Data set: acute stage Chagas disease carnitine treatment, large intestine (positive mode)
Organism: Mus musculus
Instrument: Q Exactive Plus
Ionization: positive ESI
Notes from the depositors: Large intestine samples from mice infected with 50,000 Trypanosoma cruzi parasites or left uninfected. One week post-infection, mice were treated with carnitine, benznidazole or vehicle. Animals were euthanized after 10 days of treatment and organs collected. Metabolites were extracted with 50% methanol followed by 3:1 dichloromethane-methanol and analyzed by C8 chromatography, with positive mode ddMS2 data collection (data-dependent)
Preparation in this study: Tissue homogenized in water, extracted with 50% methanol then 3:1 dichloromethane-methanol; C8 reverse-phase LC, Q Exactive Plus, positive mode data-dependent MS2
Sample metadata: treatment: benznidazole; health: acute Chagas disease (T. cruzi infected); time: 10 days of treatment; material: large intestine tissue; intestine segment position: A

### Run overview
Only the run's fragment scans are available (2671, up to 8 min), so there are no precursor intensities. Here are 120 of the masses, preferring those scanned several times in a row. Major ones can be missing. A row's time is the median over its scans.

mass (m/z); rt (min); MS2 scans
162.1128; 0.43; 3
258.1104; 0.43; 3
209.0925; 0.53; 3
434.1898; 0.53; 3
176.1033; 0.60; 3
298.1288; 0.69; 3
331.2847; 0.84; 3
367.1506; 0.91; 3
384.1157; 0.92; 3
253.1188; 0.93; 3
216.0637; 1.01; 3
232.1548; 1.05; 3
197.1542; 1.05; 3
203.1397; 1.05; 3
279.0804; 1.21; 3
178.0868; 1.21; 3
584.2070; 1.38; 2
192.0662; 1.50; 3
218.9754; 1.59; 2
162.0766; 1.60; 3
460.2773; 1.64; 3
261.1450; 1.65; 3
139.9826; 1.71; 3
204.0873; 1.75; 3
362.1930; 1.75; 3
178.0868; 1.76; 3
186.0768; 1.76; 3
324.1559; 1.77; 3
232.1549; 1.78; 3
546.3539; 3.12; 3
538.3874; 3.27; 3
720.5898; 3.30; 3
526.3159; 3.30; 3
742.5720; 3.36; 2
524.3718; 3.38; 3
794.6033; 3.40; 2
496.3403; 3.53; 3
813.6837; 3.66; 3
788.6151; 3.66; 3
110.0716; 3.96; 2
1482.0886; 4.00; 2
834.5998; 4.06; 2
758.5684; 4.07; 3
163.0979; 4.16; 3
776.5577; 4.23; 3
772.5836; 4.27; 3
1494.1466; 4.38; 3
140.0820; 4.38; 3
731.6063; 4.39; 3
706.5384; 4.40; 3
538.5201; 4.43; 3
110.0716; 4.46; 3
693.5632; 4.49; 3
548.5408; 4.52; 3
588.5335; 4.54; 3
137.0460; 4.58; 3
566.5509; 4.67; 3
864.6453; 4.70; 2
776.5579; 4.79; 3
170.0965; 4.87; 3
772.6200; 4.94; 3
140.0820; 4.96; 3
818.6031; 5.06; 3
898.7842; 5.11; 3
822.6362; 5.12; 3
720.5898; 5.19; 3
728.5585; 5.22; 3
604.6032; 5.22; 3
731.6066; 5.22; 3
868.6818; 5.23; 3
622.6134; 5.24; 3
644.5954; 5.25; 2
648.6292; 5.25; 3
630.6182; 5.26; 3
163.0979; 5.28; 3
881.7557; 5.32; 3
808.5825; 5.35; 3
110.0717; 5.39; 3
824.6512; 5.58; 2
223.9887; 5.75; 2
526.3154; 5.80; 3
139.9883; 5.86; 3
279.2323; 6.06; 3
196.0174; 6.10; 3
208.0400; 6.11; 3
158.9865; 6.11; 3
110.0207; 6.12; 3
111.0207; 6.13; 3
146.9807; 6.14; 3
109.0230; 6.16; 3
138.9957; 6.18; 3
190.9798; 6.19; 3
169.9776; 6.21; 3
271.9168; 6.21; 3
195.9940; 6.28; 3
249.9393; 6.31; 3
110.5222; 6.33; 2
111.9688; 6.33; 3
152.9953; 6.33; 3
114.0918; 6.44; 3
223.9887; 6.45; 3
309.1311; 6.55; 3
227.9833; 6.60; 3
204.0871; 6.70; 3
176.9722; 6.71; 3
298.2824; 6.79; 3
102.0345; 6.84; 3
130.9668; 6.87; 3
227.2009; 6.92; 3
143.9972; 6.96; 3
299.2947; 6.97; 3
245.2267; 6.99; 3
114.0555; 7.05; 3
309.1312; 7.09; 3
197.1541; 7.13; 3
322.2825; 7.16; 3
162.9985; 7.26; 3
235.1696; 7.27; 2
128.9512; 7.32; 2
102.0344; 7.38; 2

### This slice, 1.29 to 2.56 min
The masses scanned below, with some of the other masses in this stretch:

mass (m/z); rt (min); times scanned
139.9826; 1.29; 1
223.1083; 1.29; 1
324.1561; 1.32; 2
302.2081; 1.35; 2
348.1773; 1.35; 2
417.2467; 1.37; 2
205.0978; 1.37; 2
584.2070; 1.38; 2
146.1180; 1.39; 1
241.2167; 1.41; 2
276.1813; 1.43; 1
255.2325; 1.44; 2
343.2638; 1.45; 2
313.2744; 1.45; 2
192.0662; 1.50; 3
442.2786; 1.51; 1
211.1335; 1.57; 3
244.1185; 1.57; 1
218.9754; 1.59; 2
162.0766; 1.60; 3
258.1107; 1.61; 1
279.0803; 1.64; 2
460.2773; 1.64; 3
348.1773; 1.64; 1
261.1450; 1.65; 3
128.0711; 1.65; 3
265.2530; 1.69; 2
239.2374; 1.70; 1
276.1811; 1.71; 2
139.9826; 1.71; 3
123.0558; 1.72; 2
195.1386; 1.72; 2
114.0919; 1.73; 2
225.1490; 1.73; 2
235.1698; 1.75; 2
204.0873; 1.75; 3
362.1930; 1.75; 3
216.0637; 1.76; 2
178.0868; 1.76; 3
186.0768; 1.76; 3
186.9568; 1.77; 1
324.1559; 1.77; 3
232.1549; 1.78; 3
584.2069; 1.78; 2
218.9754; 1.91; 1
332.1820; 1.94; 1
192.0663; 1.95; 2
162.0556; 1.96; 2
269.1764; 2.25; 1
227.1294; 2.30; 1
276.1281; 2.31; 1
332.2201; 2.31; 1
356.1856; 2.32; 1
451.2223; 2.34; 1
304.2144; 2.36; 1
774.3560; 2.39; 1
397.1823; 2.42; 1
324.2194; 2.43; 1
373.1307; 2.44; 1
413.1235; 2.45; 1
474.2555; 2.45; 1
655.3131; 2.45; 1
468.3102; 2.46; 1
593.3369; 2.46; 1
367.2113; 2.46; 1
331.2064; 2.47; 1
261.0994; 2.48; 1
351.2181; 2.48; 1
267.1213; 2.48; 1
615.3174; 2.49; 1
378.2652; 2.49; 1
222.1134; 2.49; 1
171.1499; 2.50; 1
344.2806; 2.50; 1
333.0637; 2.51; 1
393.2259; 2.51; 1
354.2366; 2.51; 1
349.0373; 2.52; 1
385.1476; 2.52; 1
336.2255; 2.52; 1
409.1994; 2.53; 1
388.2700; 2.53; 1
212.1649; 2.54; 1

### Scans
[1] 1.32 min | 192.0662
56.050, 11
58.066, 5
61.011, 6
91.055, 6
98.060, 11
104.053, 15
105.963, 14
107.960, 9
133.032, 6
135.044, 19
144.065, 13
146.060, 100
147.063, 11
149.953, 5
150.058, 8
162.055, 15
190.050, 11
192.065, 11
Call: Fragment formulas: 146.060 C9H8NO+, 135.044 C8H7O2+. Composition C10H10NO3+; not identified further.

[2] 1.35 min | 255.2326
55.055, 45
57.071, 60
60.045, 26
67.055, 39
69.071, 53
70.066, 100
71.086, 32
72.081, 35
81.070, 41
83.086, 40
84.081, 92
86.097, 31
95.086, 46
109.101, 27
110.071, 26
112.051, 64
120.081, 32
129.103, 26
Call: Fragments with one fitting formula: 95.086 C7H11+, 81.070 C6H9+, 69.071 C5H9+, 57.071 C4H9+, 55.055 C4H7+. No formula scored well. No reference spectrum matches.

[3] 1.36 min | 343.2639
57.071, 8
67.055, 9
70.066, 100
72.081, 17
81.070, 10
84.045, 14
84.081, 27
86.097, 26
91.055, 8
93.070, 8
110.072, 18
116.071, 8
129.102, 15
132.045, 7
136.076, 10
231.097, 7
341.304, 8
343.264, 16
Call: Fragments with one fitting formula: 86.097 C5H12N+, 84.081 C5H10N+, 84.045 C4H6NO+, 72.081 C4H10N+, 70.066 C4H8N+. No formula scored well. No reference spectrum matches.

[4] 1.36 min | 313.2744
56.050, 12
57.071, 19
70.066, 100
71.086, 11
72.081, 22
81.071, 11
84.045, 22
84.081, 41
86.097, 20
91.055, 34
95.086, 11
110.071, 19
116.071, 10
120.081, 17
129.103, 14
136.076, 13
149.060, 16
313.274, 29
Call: Fragments with one fitting formula: 91.055 C7H7+, 84.081 C5H10N+, 84.045 C4H6NO+, 72.081 C4H10N+, 70.066 C4H8N+. No formula scored well. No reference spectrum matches.

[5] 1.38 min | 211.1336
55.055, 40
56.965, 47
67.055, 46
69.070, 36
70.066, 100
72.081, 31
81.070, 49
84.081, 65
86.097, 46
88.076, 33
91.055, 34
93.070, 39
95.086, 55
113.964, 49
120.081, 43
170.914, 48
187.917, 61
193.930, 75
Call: Fragments with one fitting formula: 95.086 C7H11+, 86.097 C5H12N+, 81.070 C6H9+, 67.055 C5H7+, 55.055 C4H7+. No formula scored well. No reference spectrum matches.

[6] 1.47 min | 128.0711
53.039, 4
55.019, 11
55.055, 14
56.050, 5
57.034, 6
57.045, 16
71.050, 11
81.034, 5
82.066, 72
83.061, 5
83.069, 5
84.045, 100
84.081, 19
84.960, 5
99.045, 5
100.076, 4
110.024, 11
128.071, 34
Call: Assigned product ions: 84.081 C5H10N+, 84.045 C4H6NO+, 82.066 C5H8N+. Composition C6H10NO2+; not identified further.

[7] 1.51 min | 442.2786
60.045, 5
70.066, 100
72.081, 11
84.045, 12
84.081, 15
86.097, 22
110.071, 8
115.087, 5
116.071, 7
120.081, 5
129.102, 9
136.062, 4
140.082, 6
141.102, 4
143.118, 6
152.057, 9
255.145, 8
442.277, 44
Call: Fragments: 86.097 C5H12N+, 84.081 C5H10N+, 84.045 C4H6NO+, 70.066 C4H8N+. Likely formula C19H35N7O5 ([M+H]+, ion C19H36N7O5+). Class: Polypeptides.

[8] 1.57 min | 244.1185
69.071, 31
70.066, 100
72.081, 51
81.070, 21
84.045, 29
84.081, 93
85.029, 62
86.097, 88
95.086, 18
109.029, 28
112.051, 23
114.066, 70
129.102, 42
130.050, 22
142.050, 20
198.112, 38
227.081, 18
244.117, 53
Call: Mass differences fit CH2O2 to 198.112. Fragment formulas: 86.097 C5H12N+, 84.081 C5H10N+, 70.066 C4H8N+. Best ion formula, uncertain: C11H18NO5+.

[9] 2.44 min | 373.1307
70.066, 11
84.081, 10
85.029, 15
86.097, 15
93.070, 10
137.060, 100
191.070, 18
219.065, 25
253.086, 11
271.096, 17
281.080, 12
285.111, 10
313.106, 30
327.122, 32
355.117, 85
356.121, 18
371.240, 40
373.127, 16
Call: Fragments with one fitting formula: 93.070 C7H9+, 86.097 C5H12N+, 85.029 C4H5O2+, 84.081 C5H10N+, 70.066 C4H8N+. No formula scored well. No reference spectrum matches.

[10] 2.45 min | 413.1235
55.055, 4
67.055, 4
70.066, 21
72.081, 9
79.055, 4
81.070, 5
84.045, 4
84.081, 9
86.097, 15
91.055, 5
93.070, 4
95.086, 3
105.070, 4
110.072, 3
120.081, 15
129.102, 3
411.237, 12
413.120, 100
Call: Fragments with one fitting formula: 120.081 C8H10N+, 86.097 C5H12N+, 84.081 C5H10N+, 72.081 C4H10N+, 70.066 C4H8N+. No formula scored well. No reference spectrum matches.

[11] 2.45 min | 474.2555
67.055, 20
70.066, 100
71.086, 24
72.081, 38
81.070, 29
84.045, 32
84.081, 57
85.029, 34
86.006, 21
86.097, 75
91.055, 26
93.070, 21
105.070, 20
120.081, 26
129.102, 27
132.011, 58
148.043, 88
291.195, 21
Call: Assigned ions: 148.043 C5H10NO2S+, 70.066 C4H8N+. Likely formula C23H39NO7S ([M+H]+, ion C23H40NO7S+).

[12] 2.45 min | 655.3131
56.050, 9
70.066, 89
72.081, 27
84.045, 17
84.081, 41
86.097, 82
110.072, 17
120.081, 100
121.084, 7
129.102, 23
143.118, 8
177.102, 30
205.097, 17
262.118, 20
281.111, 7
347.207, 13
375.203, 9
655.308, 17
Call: Likely formula C32H42N6O9 ([M+H]+, ion C32H43N6O9+). Class: Polypeptides. This scan alone may not settle the call.
Ranked candidates for C32H42N6O9 [M+H]+: CC(C)CC(NC(=O)CNC(=O)C(Cc1ccccc1)NC(=O)CN)C(=O)NC(Cc1ccccc1)C(=O)NC(CC(=O)O)C(=O)O (29%); CCC(C)C(NC(=O)CNC(=O)C(Cc1ccccc1)NC(=O)CN)C(=O)NC(Cc1ccccc1)C(=O)NC(CC(=O)O)C(=O)O (in silico) (3%); something else (68%)

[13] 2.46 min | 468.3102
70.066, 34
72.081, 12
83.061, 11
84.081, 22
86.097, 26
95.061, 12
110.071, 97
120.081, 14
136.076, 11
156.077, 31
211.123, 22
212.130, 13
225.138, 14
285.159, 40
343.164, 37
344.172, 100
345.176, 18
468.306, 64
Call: Fragments with one fitting formula: 156.077 C6H10N3O2+, 110.071 C5H8N3+, 86.097 C5H12N+, 84.081 C5H10N+, 70.066 C4H8N+. No formula scored well. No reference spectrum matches.

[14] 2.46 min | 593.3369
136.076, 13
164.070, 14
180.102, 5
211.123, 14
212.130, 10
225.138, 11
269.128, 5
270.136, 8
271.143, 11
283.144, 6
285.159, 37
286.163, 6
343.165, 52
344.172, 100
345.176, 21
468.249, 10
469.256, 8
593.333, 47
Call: Assigned ions: 343.165 C19H23N2O4+, 285.159 C17H21N2O2+, 225.138 C15H17N2+, 211.123 C14H15N2+, 164.070 C9H10NO2+, 136.076 C8H10NO+. Likely formula C33H44N4O6 ([M+H]+, ion C33H45N4O6+). Class: Tetrapyrroles and derivatives.
Ranked candidates for C33H44N4O6 [M+H]+: CCC1=C(C)C(CC2=NC(=Cc3[nH]c(CC4NC(=O)C(C)C4CC)c(C)c3CCC(=O)O)C(CCC(=O)O)=C2C)NC1=O (in silico) (17%); something else (83%)

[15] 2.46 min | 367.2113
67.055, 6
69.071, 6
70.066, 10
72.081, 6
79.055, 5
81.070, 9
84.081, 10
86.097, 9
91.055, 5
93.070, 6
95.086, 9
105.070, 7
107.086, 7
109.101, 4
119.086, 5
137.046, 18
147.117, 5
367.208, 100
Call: Fragments with one fitting formula: 95.086 C7H11+, 86.097 C5H12N+, 84.081 C5H10N+, 81.070 C6H9+, 70.066 C4H8N+. Formula candidates: C21H27N4O2+, score 0.27. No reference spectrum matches.

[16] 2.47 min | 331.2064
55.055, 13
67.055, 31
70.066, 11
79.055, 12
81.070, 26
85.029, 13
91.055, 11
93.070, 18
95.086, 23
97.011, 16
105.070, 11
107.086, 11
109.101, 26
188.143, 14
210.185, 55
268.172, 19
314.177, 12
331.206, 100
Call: Likely formula C16H30N2O3S ([M+H]+, ion C16H31N2O3S+). This scan alone may not settle the call.

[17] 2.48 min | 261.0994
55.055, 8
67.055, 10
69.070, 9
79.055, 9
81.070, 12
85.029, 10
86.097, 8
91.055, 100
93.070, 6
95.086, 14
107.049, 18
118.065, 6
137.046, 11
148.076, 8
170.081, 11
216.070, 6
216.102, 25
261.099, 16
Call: [M+H]+ of C12H12N4O3, probably Benznidazole, O=C(Cn1ccnc1[N+](=O)[O-])NCc1ccccc1. This scan alone may not settle the call.
Ranked candidates for C12H12N4O3 [M+H]+: Benznidazole, O=C(Cn1ccnc1[N+](=O)[O-])NCc1ccccc1 (76%); something else (24%)

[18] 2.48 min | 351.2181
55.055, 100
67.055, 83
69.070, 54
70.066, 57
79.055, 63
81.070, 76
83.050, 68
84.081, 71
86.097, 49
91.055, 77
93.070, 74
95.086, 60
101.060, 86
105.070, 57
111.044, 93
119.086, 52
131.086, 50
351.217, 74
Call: Fragments with one fitting formula: 93.070 C7H9+, 91.055 C7H7+, 81.070 C6H9+, 67.055 C5H7+, 55.055 C4H7+. No formula scored well. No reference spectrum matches.

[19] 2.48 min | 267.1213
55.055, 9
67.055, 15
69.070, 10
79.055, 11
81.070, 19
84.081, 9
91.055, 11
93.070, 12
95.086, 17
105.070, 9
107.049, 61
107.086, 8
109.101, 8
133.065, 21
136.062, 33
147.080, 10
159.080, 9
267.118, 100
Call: Fragments with one fitting formula: 95.086 C7H11+, 93.070 C7H9+, 91.055 C7H7+, 81.070 C6H9+, 67.055 C5H7+. No formula scored well. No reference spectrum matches.

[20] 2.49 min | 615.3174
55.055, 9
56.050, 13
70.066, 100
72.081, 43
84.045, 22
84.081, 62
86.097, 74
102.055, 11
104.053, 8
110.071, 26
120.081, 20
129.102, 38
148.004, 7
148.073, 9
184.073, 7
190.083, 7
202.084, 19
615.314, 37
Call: Elutes with scan 14, and the two masses fit one molecule, C33H44N4O6, as [M+H]+ there and [M+Na]+ here. That would make the ion C33H44N4NaO6+.

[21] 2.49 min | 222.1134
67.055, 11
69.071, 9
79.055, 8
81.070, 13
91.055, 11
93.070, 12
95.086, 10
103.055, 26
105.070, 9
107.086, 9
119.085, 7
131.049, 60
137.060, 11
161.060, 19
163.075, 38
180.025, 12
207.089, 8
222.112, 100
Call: Mass differences fit C3H9NO2 to 131.049, C5H7NO3 to 93.070. Likely formula C12H15NO3 ([M+H]+, ion C12H16NO3+).
Ranked candidates for C12H15NO3 [M+H]+: N-[3-(4-hydroxy-3-methoxyphenyl)prop-2-enyl]acetamide, COc1cc(C=CCNC(C)=O)ccc1O (39%); N-[3-(3-hydroxy-4-methoxyphenyl)prop-2-enyl]acetamide, COc1ccc(C=CCNC(C)=O)cc1O (7%); methyl 4-(2-acetamidoethyl)benzoate, COC(=O)c1ccc(CCNC(C)=O)cc1 (5%); something else (49%)

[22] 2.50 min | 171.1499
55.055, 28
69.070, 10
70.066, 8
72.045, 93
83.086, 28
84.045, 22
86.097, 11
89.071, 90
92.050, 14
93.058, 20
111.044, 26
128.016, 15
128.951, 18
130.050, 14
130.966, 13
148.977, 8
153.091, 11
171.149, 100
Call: Fragment formulas: 92.050 C6H6N+, 89.071 C3H9N2O+, 84.045 C4H6NO+, 83.086 C6H11+, 72.045 C3H6NO+, 55.055 C4H7+. Likely formula C9H18N2O ([M+H]+, ion C9H19N2O+).

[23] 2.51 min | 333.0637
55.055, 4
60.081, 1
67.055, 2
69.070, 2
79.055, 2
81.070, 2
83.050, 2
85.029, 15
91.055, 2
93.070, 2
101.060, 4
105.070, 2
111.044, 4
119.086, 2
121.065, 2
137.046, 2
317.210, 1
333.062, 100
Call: Fragments with one fitting formula: 101.060 C5H9O2+, 91.055 C7H7+, 85.029 C4H5O2+, 83.050 C5H7O+, 55.055 C4H7+. No formula scored well. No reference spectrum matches.

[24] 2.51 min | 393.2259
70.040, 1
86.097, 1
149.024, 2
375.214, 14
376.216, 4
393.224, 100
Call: Assigned product ions: 375.214 C20H32NaO5+, 149.024 C8H5O3+. [M+Na]+ of C20H34O6; best candidate, uncertain: 6-keto-PGF1a, CCCCCC(O)C=CC1C(O)CC(O)C1CC(=O)CCCCC(=O)O. Class: Fatty Acyls.
Ranked candidates for C20H34O6 [M+Na]+: 6-keto-PGF1a, CCCCCC(O)C=CC1C(O)CC(O)C1CC(=O)CCCCC(=O)O (64%); TXB2, CCCCCC(O)C=CC1OC(O)CC(O)C1CC=CCCCC(=O)O (12%); 19R-Hydroxy-PGE1, CC(O)CCCC(O)C=CC1C(O)CC(=O)C1CCCCCCC(=O)O (6%); something else (18%)

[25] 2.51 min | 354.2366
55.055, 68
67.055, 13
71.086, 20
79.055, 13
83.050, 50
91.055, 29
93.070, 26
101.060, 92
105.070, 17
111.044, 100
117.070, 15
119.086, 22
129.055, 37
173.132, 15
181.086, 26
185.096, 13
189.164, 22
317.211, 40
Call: Fragments with one fitting formula: 119.086 C9H11+, 93.070 C7H9+, 91.055 C7H7+, 83.050 C5H7O+, 55.055 C4H7+. No formula scored well. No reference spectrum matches.

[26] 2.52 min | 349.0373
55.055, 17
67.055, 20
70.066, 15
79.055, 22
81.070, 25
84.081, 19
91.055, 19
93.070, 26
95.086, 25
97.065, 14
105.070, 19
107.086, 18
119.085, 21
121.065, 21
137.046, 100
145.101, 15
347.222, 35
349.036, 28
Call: [M+K]+ of C12H14N4O4S, probably Sulfadimethoxine, COc1cc(NS(=O)(=O)c2ccc(N)cc2)nc(OC)n1. This scan alone may not settle the call.
Ranked candidates for C12H14N4O4S [M+K]+: Sulfadimethoxine, COc1cc(NS(=O)(=O)c2ccc(N)cc2)nc(OC)n1 (75%); something else (25%)

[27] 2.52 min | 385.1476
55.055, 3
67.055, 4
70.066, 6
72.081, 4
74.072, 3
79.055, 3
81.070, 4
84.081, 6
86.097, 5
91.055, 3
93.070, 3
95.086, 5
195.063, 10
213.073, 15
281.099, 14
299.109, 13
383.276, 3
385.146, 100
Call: Fragments with one fitting formula: 95.086 C7H11+, 86.097 C5H12N+, 84.081 C5H10N+, 81.070 C6H9+, 70.066 C4H8N+. Formula candidates: C14H21N6O7+, score 0.11. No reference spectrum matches.

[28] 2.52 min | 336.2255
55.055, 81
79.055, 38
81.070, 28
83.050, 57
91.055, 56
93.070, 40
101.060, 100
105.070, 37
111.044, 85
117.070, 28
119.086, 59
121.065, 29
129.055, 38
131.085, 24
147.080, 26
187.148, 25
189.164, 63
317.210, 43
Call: Composition C20H31O4+; not identified further. The selected precursor is its M+1 isotope peak.

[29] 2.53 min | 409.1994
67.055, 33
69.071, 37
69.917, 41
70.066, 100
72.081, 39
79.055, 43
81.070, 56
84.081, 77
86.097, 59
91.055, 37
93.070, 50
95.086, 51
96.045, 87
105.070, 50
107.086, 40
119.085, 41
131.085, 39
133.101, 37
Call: Comes out with scan 24, and together they fit one molecule, C20H34O6, as [M+Na]+ there and [M+K]+ here. From this scan alone: Fragments with one fitting formula: 96.045 C5H6NO+, 86.097 C5H12N+, 84.081 C5H10N+, 81.070 C6H9+, 70.066 C4H8N+. No formula scored well. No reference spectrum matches.

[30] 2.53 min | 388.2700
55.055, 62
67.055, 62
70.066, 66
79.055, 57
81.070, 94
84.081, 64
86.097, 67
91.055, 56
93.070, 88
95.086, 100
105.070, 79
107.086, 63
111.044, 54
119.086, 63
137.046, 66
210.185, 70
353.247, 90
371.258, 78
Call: Comes out with scan 24, and the two masses fit one molecule, C20H34O6, as [M+Na]+ there and [M+NH4]+ here. The ion is then C20H38NO6+.

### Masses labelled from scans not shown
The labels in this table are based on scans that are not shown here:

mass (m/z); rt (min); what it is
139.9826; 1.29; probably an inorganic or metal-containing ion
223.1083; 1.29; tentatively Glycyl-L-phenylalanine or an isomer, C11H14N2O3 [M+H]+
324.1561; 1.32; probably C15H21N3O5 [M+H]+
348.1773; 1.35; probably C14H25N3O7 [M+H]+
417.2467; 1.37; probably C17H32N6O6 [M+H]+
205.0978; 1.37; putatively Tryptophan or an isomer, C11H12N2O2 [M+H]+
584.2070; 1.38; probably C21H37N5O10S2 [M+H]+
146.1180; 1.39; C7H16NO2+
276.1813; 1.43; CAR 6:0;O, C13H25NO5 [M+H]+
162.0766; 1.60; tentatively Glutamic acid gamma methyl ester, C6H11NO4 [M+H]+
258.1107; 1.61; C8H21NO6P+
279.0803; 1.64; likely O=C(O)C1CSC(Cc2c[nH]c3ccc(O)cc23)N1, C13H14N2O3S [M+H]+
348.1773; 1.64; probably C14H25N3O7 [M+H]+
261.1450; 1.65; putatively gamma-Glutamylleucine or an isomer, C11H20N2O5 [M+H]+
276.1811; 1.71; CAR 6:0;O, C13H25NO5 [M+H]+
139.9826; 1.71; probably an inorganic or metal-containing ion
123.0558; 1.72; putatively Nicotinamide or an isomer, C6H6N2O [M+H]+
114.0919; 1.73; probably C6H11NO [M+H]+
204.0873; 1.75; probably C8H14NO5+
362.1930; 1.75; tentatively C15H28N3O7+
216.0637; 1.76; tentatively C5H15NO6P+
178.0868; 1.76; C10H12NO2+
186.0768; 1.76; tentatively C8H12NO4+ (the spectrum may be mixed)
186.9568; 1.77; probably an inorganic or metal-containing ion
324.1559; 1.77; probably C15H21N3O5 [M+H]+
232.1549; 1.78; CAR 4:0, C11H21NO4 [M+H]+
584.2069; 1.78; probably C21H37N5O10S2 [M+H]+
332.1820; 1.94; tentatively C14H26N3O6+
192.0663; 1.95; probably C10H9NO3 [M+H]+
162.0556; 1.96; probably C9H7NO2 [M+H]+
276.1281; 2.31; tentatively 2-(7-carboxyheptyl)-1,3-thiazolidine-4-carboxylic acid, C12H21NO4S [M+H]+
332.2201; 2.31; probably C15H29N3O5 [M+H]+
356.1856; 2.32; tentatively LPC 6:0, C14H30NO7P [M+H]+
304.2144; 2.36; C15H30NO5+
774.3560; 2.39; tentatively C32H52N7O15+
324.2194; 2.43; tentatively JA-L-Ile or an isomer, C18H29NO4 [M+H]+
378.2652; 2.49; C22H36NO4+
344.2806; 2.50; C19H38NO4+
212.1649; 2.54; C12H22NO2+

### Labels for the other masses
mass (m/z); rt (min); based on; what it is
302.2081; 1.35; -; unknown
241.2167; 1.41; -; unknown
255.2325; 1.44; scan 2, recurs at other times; unknown (perhaps background, or a peak's tail)
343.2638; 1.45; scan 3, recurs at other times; unknown (perhaps background, or a peak's tail)
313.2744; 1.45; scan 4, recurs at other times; unknown (perhaps background, or a peak's tail)
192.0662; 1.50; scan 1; C10H10NO3+
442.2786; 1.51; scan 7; probably C19H35N7O5 [M+H]+
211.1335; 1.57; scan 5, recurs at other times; unknown (perhaps background, or a peak's tail)
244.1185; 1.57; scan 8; tentatively C11H18NO5+
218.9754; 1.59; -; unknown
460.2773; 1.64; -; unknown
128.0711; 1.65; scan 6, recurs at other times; C6H10NO2+ (perhaps background, or a peak's tail)
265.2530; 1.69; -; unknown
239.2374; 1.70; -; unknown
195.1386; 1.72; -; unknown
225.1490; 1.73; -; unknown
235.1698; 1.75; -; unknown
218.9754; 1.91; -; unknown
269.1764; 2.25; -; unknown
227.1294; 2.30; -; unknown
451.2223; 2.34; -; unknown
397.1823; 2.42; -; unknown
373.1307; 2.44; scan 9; unknown
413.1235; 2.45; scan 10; unknown
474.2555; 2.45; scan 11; probably C23H39NO7S [M+H]+
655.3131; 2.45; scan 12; probably C32H42N6O9 [M+H]+
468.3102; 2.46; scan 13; unknown
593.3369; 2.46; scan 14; probably C33H44N4O6 [M+H]+
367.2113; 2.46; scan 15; unknown
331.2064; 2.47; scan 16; probably C16H30N2O3S [M+H]+
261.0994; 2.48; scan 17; likely Benznidazole, C12H12N4O3 [M+H]+
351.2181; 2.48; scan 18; unknown
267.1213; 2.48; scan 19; unknown
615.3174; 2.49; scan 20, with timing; probably [M+Na]+ of the molecule that gives 593.3369 (C33H44N4O6)
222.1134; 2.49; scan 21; probably C12H15NO3 [M+H]+
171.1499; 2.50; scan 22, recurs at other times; probably C9H18N2O [M+H]+ (perhaps background, or a peak's tail)
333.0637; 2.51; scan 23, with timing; probably [M+Na]+ of the molecule that gives 349.0373 (likely Sulfadimethoxine), often an added standard
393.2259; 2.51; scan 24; tentatively 6-keto-PGF1a, C20H34O6 [M+Na]+
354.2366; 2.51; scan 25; unknown
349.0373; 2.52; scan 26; likely Sulfadimethoxine, C12H14N4O4S [M+K]+, often an added standard
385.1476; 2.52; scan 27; unknown
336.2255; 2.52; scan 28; perhaps an isotope peak of C20H31O4+
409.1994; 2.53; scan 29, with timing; probably [M+K]+ of the molecule that gives 393.2259 (tentatively 6-keto-PGF1a)
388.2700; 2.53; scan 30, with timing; probably [M+NH4]+ of the molecule that gives 393.2259 (tentatively 6-keto-PGF1a)

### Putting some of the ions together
- At 2.46 min, 2 masses probably come from one molecule, C33H44N4O6: 593.3369 [M+H]+ and 615.3174 [M+Na]+.
- At 2.51 min, 3 masses probably come from one molecule, tentatively 6-keto-PGF1a (C20H34O6): 393.2259 [M+Na]+, 388.2700 [M+NH4]+ and 409.1994 [M+K]+.
- At 2.52 min, 2 masses probably come from one molecule, likely Sulfadimethoxine (C12H14N4O4S), often an added standard: 349.0373 [M+K]+ and 333.0637 [M+Na]+.